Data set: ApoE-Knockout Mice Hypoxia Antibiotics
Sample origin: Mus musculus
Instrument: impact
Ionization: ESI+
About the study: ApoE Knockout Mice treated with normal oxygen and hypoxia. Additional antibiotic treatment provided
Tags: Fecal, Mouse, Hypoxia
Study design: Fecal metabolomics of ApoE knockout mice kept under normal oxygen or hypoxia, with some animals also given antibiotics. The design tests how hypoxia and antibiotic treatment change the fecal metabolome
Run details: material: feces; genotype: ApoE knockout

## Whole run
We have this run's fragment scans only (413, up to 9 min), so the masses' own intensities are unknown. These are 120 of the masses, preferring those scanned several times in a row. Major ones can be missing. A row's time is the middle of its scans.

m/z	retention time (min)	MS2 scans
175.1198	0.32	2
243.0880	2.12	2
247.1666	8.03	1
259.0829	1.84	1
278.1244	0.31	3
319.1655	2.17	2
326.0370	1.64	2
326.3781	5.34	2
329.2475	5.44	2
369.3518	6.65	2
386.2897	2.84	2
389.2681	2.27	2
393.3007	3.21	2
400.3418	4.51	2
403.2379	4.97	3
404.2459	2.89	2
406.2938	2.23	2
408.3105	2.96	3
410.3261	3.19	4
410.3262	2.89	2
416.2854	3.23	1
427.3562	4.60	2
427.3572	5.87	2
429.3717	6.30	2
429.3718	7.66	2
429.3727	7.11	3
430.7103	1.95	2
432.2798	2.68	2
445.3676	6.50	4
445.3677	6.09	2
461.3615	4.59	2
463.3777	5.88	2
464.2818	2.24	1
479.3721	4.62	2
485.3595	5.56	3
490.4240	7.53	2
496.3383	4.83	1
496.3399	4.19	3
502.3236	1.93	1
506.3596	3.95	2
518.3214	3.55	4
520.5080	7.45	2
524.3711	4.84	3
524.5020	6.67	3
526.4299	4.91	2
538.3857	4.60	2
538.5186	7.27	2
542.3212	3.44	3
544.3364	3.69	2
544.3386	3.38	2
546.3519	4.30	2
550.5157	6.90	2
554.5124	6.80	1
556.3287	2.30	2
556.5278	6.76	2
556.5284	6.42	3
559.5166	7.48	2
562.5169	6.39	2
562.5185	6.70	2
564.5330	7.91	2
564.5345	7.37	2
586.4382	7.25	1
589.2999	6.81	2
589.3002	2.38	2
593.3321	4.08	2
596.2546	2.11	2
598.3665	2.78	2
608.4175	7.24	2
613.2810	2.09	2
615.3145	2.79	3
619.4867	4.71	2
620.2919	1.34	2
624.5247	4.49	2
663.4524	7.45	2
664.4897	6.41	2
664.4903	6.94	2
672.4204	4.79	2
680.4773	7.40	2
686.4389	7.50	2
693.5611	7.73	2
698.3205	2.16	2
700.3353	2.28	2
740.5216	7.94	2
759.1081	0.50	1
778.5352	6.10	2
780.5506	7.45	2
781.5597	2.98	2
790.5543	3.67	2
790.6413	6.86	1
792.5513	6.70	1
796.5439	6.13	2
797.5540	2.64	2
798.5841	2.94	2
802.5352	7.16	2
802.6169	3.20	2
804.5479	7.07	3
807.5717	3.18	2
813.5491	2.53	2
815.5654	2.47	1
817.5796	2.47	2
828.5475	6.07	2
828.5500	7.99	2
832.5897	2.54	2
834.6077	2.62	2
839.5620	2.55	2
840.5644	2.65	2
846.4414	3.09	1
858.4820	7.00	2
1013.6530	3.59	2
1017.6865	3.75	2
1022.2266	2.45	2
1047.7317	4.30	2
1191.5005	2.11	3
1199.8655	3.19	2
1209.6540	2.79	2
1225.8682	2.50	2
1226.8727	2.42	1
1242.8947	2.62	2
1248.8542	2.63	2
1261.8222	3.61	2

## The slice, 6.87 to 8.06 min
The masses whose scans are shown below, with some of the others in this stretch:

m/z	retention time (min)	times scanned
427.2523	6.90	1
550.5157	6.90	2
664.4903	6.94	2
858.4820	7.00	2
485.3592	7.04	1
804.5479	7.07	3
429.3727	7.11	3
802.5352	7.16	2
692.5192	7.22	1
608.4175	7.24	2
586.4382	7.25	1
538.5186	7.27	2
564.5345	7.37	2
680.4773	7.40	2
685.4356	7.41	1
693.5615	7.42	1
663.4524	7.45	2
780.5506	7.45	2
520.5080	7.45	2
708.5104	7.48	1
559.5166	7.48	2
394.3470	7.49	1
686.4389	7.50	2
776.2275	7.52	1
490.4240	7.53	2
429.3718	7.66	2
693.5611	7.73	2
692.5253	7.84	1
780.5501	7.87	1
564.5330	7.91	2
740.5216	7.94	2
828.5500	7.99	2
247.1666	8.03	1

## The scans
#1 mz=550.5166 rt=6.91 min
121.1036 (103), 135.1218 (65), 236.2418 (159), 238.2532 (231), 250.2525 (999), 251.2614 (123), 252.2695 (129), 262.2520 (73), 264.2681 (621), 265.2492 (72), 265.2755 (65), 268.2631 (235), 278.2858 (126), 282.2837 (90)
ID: Peaks explained: 268.2631 C17H34NO+, 264.2681 C18H34N+, 250.2525 C17H32N+, 238.2532 C16H32N+. Likely the lipid Cer 35:2;O2 (C35H67NO3, [M+H]+). Confidence 0.76.

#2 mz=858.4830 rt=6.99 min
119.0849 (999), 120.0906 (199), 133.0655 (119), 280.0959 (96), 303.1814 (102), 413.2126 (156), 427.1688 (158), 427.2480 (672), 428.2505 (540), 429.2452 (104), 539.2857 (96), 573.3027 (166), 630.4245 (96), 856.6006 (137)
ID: Assigned ions: 428.2505 C18H38NO10+, 427.2480 C26H35O5+, 427.1688 C31H23O2+, 119.0849 C9H11+. Tentative composition C43H72NO16+. Confidence 0.54.

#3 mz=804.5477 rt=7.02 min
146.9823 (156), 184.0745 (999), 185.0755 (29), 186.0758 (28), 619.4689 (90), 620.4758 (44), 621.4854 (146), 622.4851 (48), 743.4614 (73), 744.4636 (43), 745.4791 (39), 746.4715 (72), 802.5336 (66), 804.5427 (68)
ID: Likely the lipid PC 38:7 (C46H78NO8P, [M+H]+). Confidence 0.89.

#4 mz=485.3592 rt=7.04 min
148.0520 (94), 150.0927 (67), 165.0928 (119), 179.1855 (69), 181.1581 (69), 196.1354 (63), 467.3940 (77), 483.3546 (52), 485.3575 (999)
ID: The ion is C29H50NaO4+. Another ion of the same compound would help confirm this.

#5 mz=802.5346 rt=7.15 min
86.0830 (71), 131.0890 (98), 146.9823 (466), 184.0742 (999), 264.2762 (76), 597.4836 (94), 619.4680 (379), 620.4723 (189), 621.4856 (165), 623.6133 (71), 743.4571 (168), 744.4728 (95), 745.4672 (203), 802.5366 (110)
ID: Likely the lipid PC 38:8 (C46H76NO8P, [M+H]+). Confidence 0.76.

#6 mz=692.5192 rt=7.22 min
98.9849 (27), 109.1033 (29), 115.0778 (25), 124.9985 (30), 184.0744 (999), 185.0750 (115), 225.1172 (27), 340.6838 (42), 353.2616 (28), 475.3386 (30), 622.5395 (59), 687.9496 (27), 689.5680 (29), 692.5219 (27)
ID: Level 3: PC 29:0 | C37H74NO8P | [M+H]+.

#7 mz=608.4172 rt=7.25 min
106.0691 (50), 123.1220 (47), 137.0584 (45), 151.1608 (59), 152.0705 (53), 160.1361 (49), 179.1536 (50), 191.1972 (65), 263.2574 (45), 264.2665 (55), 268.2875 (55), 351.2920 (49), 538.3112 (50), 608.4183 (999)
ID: Tentative composition C36H60NNaO3P+. Another ion of the same compound would help confirm this.

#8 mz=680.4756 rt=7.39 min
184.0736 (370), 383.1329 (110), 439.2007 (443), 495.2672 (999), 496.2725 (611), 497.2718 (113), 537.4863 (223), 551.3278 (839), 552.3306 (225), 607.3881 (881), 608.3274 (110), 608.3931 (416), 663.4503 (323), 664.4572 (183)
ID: Peaks explained: 607.3881 C38H56O4P+, 551.3278 C34H48O4P+, 495.2672 C30H40O4P+. Tentative composition C42H67NO4P+. Confidence 0.63.

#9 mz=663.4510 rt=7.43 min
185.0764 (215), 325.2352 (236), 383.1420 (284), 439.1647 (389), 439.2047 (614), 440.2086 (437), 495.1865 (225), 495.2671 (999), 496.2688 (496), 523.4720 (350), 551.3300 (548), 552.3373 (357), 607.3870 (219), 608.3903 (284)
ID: Fragment formulas: 551.3300 C34H48O4P+, 495.2671 C30H40O4P+, 439.2047 C26H32O4P+, 383.1420 C22H24O4P+. [M+H]+ of C42H63O4P; a weak lead is Tris(2,4-di-tert-butylphenyl)phosphate, CC(C)(C)c1ccc(OP(=O)(Oc2ccc(C(C)(C)C)cc2C(C)(C)C)Oc2ccc(C(C)(C)C)cc2C(C)(C)C)c(C(C)(C)C)c1 or something close to it.

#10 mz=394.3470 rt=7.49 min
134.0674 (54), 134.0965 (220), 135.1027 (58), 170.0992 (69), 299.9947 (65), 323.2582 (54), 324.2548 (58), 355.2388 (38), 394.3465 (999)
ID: The ion is C28H44N+. This scan alone may not settle the call.

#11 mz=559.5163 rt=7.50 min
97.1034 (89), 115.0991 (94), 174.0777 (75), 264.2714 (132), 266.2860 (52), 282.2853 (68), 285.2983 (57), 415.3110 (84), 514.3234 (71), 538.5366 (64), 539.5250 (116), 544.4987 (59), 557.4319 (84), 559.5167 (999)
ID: Tentative composition C34H68N2NaO2+. Another ion of the same compound would help confirm this.

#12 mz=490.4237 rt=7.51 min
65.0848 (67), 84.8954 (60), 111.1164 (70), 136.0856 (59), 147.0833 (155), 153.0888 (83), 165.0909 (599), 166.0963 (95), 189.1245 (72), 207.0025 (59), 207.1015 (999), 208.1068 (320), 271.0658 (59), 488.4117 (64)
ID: [M+NH4]+ of C31H52O3: alpha-TOCHOPHERYL ACETATE, CC(=O)Oc1c(C)c(C)c2c(c1C)CCC(C)(CCCC(C)CCCC(C)CCCC(C)C)O2, or an isomer much like it. This scan alone may not settle the call. Confidence 0.91.
Structure candidates for C31H52O3 [M+NH4]+, most likely first: alpha-TOCHOPHERYL ACETATE, CC(=O)Oc1c(C)c(C)c2c(c1C)CCC(C)(CCCC(C)CCCC(C)CCCC(C)C)O2 25% | CC(=O)Oc1c(C)c(C)c2c(c1C)CCC(C)(CCCCC(C)CCCC(C)CCC(C)C)O2 10% | CCCCCCCCCCCCCCCCC1(C)CCc2c(C)c(OC(C)=O)c(C)c(C)c2O1 10% | CCC(CCCC(C)CCCC(C)C)CCC1(C)CCc2c(C)c(OC(C)=O)c(C)c(C)c2O1 6% | CCC(C)CCCC(C)CCCC(C)CCC1(C)CCc2c(C)c(OC(C)=O)c(C)c(C)c2O1 5% | something else 44%

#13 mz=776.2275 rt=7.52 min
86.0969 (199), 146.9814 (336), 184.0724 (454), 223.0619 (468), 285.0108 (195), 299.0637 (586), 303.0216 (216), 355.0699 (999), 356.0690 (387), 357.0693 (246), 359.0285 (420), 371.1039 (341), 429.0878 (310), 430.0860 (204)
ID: Reads as siloxane background ion. Confidence 0.95.

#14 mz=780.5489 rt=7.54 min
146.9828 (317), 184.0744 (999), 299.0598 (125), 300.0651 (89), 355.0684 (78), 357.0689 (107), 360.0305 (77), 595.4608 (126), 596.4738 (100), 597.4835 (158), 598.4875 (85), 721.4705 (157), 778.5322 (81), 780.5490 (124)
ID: Likely formula C44H78NO8P ([M+H]+, ion C44H79NO8P+). Confidence 0.84.

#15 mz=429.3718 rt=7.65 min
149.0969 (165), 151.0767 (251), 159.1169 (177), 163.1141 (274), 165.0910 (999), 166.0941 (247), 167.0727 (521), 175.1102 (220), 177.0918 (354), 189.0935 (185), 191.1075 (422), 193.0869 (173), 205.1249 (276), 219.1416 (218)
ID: The ion is C29H49O2+. This scan alone may not settle the call.

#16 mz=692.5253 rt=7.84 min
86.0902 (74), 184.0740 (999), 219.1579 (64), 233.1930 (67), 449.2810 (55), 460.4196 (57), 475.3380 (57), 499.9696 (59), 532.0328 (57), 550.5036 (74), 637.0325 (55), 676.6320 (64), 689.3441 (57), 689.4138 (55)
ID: Lipid: PC 29:0 (C37H74NO8P, [M+H]+).

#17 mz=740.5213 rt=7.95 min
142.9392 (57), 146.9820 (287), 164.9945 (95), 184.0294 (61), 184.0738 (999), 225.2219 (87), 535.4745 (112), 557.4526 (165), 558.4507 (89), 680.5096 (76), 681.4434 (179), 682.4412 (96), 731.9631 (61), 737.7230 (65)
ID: Fragments: 535.4745 C34H63O4+, 184.0738 C5H15NO4P+. Tentative composition C41H75NO8P+.

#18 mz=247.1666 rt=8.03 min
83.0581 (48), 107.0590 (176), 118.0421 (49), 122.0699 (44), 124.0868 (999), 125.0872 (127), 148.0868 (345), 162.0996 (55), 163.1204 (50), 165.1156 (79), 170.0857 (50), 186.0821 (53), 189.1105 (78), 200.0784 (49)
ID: Tentative composition C12H19N6+. This spectrum alone may not be enough to confirm it. Confidence 0.79.

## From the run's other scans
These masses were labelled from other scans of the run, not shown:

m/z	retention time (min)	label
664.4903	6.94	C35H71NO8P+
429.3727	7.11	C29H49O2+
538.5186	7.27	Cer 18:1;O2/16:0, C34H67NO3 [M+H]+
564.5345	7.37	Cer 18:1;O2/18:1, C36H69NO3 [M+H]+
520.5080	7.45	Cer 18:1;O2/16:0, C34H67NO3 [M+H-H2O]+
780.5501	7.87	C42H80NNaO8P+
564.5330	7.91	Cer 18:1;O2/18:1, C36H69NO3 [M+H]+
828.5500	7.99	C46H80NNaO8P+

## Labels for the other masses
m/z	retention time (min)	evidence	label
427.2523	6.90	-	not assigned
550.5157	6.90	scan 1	likely Cer 35:2;O2, C35H67NO3 [M+H]+
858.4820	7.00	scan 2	tentatively C43H72NO16+
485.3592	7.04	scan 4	probably C29H50NaO4+
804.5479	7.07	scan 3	likely PC 38:7, C46H78NO8P [M+H]+
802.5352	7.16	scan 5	likely PC 38:8, C46H76NO8P [M+H]+
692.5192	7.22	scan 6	PC 29:0, C37H74NO8P [M+H]+
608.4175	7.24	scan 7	tentatively C36H60NNaO3P+
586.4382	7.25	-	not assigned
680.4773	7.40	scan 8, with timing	probably [M+NH4]+ of the molecule that gives 663.4524 (tentatively Tris(2,4-di-tert-butylphenyl)phosphate or an isomer), usually a lab contaminant
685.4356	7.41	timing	probably [M+Na]+ of the molecule that gives 663.4524 (tentatively Tris(2,4-di-tert-butylphenyl)phosphate or an isomer), usually a lab contaminant
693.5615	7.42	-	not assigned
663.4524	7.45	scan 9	tentatively Tris(2,4-di-tert-butylphenyl)phosphate or an isomer, C42H63O4P [M+H]+, usually a lab contaminant
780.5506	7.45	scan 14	probably C44H78NO8P [M+H]+
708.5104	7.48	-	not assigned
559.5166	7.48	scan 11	tentatively C34H68N2NaO2+
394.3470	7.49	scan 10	probably C28H44N+
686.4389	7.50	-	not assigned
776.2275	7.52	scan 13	probably a siloxane background ion
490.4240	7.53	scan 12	likely alpha-TOCHOPHERYL ACETATE or an isomer, C31H52O3 [M+NH4]+
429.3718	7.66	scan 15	probably C29H49O2+
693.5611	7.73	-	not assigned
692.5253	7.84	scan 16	PC 29:0, C37H74NO8P [M+H]+
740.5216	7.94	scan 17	tentatively C41H75NO8P+
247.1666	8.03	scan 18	tentatively C12H19N6+

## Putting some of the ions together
- At 7.45 min, 3 masses probably come from one molecule, tentatively Tris(2,4-di-tert-butylphenyl)phosphate or an isomer (C42H63O4P), usually a lab contaminant: 663.4524 [M+H]+, 685.4356 [M+Na]+ and 680.4773 [M+NH4]+.